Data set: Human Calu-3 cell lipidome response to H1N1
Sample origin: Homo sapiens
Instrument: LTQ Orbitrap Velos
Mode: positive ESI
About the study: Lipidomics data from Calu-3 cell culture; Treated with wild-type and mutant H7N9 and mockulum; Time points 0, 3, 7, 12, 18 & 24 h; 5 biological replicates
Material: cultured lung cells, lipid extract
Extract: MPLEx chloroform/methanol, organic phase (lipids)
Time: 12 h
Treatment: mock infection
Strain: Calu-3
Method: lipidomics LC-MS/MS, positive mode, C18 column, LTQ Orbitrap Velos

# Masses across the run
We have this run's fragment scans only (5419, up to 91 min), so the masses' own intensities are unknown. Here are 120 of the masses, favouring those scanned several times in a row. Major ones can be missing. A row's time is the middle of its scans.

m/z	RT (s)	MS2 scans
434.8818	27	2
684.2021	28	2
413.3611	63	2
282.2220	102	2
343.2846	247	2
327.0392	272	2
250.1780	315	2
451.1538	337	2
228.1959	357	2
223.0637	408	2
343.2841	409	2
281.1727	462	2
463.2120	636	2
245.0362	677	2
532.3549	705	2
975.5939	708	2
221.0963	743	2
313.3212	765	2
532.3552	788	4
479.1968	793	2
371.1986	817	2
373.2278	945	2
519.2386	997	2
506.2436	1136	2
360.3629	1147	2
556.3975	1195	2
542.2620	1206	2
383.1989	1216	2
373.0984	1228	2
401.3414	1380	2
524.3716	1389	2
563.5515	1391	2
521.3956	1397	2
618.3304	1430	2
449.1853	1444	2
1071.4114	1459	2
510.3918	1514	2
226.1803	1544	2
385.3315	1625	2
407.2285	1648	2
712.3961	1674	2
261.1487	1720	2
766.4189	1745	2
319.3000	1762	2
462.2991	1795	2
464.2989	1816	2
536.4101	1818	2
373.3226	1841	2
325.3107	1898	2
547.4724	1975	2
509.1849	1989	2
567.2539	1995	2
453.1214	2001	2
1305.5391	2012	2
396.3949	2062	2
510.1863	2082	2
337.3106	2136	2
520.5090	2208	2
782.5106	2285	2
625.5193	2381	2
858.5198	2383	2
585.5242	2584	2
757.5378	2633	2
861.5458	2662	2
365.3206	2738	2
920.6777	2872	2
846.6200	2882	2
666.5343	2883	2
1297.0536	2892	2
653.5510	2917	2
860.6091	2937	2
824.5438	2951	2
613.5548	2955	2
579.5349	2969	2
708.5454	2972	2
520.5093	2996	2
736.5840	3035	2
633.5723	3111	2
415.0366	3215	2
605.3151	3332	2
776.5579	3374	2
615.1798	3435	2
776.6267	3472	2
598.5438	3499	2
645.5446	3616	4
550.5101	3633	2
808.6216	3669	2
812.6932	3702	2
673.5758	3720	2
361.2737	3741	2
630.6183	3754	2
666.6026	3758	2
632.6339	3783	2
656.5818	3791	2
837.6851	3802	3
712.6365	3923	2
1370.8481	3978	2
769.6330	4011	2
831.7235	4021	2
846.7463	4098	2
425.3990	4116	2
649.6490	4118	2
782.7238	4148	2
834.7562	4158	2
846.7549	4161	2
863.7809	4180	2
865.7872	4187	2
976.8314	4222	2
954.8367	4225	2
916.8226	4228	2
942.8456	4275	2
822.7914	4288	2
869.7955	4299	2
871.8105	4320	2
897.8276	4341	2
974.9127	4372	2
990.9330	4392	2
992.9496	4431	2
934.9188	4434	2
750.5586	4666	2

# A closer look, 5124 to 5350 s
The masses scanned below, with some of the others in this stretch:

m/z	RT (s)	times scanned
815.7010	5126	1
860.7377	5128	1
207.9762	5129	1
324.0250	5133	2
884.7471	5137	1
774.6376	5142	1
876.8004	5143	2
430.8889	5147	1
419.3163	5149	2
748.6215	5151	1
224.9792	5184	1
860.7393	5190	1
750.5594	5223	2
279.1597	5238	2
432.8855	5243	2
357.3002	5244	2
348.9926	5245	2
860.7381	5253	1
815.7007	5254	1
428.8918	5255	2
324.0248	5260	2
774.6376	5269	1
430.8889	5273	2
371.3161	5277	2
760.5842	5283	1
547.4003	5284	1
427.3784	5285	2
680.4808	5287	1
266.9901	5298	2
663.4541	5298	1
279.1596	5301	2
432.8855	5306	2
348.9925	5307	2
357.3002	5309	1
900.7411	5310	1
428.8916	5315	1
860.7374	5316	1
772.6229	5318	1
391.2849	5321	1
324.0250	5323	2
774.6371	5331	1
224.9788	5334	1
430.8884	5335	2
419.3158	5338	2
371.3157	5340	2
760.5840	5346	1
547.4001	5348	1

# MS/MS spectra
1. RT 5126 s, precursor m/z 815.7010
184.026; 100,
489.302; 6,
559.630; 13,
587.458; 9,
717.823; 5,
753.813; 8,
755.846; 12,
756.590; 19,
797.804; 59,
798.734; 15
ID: Tentative composition C47H96N2O6P+.

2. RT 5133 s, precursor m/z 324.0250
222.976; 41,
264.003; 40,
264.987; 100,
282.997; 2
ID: Mass differences fit C2H4O2 to 264.003. Tentative formulas, best first: C8H16KNO8P+ 0.09. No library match.

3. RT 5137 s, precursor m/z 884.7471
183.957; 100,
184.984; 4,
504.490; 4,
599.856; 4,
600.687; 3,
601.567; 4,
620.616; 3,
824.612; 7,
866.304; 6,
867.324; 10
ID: Tentative composition C52H103NO7P+. A better scan would help confirm this.

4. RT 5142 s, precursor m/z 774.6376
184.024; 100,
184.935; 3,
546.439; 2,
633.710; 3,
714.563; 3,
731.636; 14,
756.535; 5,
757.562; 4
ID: Tentative composition C44H89NO7P+. A better scan would help confirm this.

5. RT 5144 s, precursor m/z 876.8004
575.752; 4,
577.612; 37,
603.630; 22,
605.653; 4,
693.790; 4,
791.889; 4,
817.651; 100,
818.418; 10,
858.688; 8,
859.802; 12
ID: Tentative composition C55H106NO6+.

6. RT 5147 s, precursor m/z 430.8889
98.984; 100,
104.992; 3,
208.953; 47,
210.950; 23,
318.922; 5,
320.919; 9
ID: Likely inorganic or metal-containing ion. Confidence 0.80.

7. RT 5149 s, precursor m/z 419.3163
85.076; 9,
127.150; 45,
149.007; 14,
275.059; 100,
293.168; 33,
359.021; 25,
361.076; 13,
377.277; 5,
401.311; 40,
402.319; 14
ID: Tentative composition C26H43O4+. A better scan would help confirm this. Some main peaks are unassigned, so the spectrum may be mixed.

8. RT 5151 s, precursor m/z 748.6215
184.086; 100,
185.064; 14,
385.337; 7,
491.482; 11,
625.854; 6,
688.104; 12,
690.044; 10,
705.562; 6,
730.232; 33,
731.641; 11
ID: Tentative composition C42H87NO7P+. Confidence 0.60.
Assigned peaks:
- m/z 491.482 C33H63O2+

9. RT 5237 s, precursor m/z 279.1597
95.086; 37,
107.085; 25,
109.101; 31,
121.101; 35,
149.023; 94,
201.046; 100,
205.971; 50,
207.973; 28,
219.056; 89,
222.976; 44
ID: Tentative composition C16H23O4+.

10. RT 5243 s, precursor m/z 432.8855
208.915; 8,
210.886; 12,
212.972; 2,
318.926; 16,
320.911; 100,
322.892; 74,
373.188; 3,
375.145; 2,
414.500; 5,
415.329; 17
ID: Likely inorganic or metal-containing ion. A better scan would help confirm this. Confidence 0.78.

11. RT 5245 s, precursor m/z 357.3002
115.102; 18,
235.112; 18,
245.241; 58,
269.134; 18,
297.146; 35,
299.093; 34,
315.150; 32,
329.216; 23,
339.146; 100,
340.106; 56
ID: Tentative composition C21H41O4+. A better scan would help confirm this.

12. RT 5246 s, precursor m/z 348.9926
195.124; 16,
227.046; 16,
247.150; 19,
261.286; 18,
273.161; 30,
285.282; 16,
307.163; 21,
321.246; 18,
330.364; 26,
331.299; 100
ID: Likely inorganic or metal-containing ion. A better scan would help confirm this. Confidence 0.78.

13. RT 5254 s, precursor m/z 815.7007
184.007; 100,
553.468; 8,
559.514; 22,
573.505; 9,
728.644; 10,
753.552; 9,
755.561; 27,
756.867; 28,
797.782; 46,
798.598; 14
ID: Tentative composition C47H96N2O6P+.

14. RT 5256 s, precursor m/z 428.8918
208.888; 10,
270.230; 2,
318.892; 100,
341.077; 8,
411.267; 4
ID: Composition C9H16Cl6O4P+; not identified further. A better scan would help confirm this.

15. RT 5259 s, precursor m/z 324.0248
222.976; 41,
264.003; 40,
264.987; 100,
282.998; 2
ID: Likely inorganic or metal-containing ion. A better scan would help confirm this. Confidence 0.78.

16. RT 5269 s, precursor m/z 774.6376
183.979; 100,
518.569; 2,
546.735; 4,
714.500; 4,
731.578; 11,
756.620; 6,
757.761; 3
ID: Tentative composition C44H89NO7P+.

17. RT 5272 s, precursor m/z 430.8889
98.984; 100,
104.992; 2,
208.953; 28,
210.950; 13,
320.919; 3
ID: Likely inorganic or metal-containing ion. Confidence 0.80.

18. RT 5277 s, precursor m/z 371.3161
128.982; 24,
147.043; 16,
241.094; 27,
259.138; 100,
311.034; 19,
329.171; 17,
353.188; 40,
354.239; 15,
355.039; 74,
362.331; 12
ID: Composition C22H43O4+; not identified further. A better scan would help confirm this. Some main peaks are unassigned, so the spectrum may be mixed.

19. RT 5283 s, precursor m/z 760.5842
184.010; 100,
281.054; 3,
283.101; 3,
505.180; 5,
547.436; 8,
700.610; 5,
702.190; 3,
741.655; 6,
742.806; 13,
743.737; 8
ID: Tentative composition C42H83NO8P+. A better scan would help confirm this.

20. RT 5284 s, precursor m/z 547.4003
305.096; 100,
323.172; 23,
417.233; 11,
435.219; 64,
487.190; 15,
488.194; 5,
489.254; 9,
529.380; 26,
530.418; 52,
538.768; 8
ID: Composition C33H55O6+; not identified further. A better scan would help confirm this. Some main peaks are unassigned, so the spectrum may be mixed.

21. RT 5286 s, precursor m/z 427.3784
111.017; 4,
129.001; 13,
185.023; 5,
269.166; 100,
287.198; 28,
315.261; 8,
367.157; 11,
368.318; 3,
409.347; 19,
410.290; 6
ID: Composition C26H51O4+; not identified further. A better scan would help confirm this. Some main peaks are unassigned, so the spectrum may be mixed.

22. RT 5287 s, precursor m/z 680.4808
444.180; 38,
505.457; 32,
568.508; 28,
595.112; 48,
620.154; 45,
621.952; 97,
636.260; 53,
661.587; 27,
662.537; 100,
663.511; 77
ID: Tentative composition C42H67NO4P+. Another ion of the same compound would help confirm this.

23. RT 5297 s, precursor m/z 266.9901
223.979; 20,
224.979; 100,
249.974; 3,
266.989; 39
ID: Likely inorganic or metal-containing ion. Confidence 0.80.

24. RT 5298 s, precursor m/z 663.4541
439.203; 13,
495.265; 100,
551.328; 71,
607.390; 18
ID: [M+H]+ of C42H63O4P, probably Tris(2,4-di-tert-butylphenyl)phosphate, CC(C)(C)c1ccc(OP(=O)(Oc2ccc(C(C)(C)C)cc2C(C)(C)C)Oc2ccc(C(C)(C)C)cc2C(C)(C)C)c(C(C)(C)C)c1. Confidence 0.80. Class: Organic phosphoric acids and derivatives.
Assigned peaks:
- m/z 439.203 C26H32O4P+
- m/z 495.265 C30H40O4P+
- m/z 551.328 C34H48O4P+
- m/z 607.390 C38H56O4P+
Possible structures for C42H63O4P [M+H]+ (probability):
- Tris(2,4-di-tert-butylphenyl)phosphate, CC(C)(C)c1ccc(OP(=O)(Oc2ccc(C(C)(C)C)cc2C(C)(C)C)Oc2ccc(C(C)(C)C)cc2C(C)(C)C)c(C(C)(C)C)c1, p=80%
- tris(3,5-ditert-butylphenyl) phosphate, CC(C)(C)c1cc(OP(=O)(Oc2cc(C(C)(C)C)cc(C(C)(C)C)c2)Oc2cc(C(C)(C)C)cc(C(C)(C)C)c2)cc(C(C)(C)C)c1, p=4%
- none of these, p=16%

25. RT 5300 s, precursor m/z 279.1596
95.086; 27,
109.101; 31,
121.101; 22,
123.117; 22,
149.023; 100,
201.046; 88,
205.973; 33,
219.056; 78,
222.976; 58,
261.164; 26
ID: Tentative composition C16H23O4+.

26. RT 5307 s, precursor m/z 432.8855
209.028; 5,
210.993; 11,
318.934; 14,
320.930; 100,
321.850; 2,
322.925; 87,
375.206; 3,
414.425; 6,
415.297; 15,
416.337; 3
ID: Likely inorganic or metal-containing ion. A better scan would help confirm this. Confidence 0.78.

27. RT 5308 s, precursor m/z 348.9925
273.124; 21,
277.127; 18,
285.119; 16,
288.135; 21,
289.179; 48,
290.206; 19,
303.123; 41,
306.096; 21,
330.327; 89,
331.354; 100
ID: Likely inorganic or metal-containing ion. A better scan would help confirm this. Confidence 0.78.

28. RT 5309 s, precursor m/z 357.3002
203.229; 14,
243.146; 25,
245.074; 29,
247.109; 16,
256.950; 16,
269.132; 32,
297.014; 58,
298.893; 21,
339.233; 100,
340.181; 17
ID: Tentative composition C21H41O4+. A better scan would help confirm this.

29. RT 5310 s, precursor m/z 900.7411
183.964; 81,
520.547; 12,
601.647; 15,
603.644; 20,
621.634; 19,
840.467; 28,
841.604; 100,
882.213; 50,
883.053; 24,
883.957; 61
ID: Tentative composition C52H103NO8P+.

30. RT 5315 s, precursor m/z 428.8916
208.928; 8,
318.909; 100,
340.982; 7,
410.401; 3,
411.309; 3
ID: Composition C9H16Cl6O4P+; not identified further. A better scan would help confirm this. Some main peaks are unassigned, so the spectrum may be mixed.

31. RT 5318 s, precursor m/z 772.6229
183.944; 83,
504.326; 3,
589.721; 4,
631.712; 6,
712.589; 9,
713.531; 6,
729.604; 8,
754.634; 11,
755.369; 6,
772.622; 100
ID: Tentative composition C44H87NO7P+. A better scan would help confirm this.

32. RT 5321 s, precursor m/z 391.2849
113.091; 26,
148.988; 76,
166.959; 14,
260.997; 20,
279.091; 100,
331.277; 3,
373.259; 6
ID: Tentative composition C24H39O4+. A better scan would help confirm this. Some main peaks are unassigned, so the spectrum may be mixed.

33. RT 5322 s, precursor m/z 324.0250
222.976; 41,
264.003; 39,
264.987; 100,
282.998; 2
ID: Mass differences fit C2H4O2 to 264.003. Tentative formulas, best first: C8H16KNO8P+ 0.10. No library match.

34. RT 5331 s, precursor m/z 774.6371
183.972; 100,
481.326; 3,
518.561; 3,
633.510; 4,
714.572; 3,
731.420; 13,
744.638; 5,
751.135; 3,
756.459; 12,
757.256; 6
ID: Tentative composition C44H89NO7P+. A better scan would help confirm this. Some main peaks are unassigned, so the spectrum may be mixed.

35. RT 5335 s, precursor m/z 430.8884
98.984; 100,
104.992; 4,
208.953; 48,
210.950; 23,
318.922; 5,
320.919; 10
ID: Likely inorganic or metal-containing ion. Confidence 0.80.

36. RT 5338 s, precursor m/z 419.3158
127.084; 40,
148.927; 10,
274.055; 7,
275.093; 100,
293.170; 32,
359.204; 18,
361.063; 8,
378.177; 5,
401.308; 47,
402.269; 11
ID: Tentative composition C26H43O4+. A better scan would help confirm this. Some main peaks are unassigned, so the spectrum may be mixed.

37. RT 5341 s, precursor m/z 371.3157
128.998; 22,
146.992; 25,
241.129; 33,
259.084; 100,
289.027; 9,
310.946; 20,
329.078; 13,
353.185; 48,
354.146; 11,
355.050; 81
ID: Composition C22H43O4+; not identified further. A better scan would help confirm this. Some main peaks are unassigned, so the spectrum may be mixed.

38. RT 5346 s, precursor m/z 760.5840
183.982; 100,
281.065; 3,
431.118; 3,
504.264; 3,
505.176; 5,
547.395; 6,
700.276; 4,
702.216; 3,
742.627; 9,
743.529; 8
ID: Tentative composition C42H83NO8P+. A better scan would help confirm this. Some main peaks are unassigned, so the spectrum may be mixed.

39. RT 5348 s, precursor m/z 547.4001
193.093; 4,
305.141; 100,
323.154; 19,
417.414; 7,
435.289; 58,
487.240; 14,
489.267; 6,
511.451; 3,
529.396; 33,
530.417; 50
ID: Tentative composition C33H55O6+.

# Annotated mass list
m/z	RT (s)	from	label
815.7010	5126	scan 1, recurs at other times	tentatively C47H96N2O6P+ (perhaps background, or a peak's tail)
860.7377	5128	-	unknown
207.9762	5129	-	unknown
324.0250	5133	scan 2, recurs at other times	unknown (perhaps background, or a peak's tail)
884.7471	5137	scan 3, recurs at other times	tentatively C52H103NO7P+ (perhaps background, or a peak's tail)
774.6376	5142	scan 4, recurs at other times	tentatively C44H89NO7P+ (perhaps background, or a peak's tail)
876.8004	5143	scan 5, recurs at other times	tentatively C55H106NO6+ (perhaps background, or a peak's tail)
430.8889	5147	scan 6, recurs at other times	probably an inorganic or metal-containing ion (perhaps background, or a peak's tail)
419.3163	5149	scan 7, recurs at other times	tentatively C26H43O4+ (the spectrum may be mixed) (perhaps background, or a peak's tail)
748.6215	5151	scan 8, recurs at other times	tentatively C42H87NO7P+ (perhaps background, or a peak's tail)
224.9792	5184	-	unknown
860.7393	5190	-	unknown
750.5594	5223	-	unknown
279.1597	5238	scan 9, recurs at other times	tentatively C16H23O4+ (perhaps background, or a peak's tail)
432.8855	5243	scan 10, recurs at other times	probably an inorganic or metal-containing ion (perhaps background, or a peak's tail)
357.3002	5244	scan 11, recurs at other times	tentatively C21H41O4+ (perhaps background, or a peak's tail)
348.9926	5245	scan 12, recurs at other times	probably an inorganic or metal-containing ion (perhaps background, or a peak's tail)
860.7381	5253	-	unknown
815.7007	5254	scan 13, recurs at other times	tentatively C47H96N2O6P+ (perhaps background, or a peak's tail)
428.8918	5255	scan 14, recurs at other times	probably C9H16Cl6O4P+ (perhaps background, or a peak's tail)
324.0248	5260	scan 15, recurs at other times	probably an inorganic or metal-containing ion (perhaps background, or a peak's tail)
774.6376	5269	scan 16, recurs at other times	tentatively C44H89NO7P+ (perhaps background, or a peak's tail)
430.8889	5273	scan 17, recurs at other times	probably an inorganic or metal-containing ion (perhaps background, or a peak's tail)
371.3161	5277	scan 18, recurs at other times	probably C22H43O4+ (the spectrum may be mixed) (perhaps background, or a peak's tail)
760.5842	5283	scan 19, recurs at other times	tentatively C42H83NO8P+ (perhaps background, or a peak's tail)
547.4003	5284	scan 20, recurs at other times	probably C33H55O6+ (the spectrum may be mixed) (perhaps background, or a peak's tail)
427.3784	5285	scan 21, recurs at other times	probably C26H51O4+ (the spectrum may be mixed) (perhaps background, or a peak's tail)
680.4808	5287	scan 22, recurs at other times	tentatively C42H67NO4P+ (perhaps background, or a peak's tail)
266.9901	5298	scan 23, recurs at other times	probably an inorganic or metal-containing ion (perhaps background, or a peak's tail)
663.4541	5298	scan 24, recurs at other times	likely Tris(2,4-di-tert-butylphenyl)phosphate, C42H63O4P [M+H]+, usually a lab contaminant (perhaps background, or a peak's tail)
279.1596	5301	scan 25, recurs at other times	tentatively C16H23O4+ (perhaps background, or a peak's tail)
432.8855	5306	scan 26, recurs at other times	probably an inorganic or metal-containing ion (perhaps background, or a peak's tail)
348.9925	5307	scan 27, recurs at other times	probably an inorganic or metal-containing ion (perhaps background, or a peak's tail)
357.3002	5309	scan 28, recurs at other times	tentatively C21H41O4+ (perhaps background, or a peak's tail)
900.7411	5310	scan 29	tentatively C52H103NO8P+
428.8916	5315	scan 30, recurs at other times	probably C9H16Cl6O4P+ (the spectrum may be mixed) (perhaps background, or a peak's tail)
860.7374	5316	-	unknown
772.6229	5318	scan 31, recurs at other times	tentatively C44H87NO7P+ (perhaps background, or a peak's tail)
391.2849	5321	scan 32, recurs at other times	tentatively C24H39O4+ (the spectrum may be mixed) (perhaps background, or a peak's tail)
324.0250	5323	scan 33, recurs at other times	unknown (perhaps background, or a peak's tail)
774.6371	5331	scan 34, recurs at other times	tentatively C44H89NO7P+ (the spectrum may be mixed) (perhaps background, or a peak's tail)
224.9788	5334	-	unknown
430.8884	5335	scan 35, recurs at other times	probably an inorganic or metal-containing ion (perhaps background, or a peak's tail)
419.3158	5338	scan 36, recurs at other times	tentatively C26H43O4+ (the spectrum may be mixed) (perhaps background, or a peak's tail)
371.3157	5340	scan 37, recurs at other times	probably C22H43O4+ (the spectrum may be mixed) (perhaps background, or a peak's tail)
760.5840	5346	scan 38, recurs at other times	tentatively C42H83NO8P+ (the spectrum may be mixed) (perhaps background, or a peak's tail)
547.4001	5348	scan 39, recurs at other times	tentatively C33H55O6+ (perhaps background, or a peak's tail)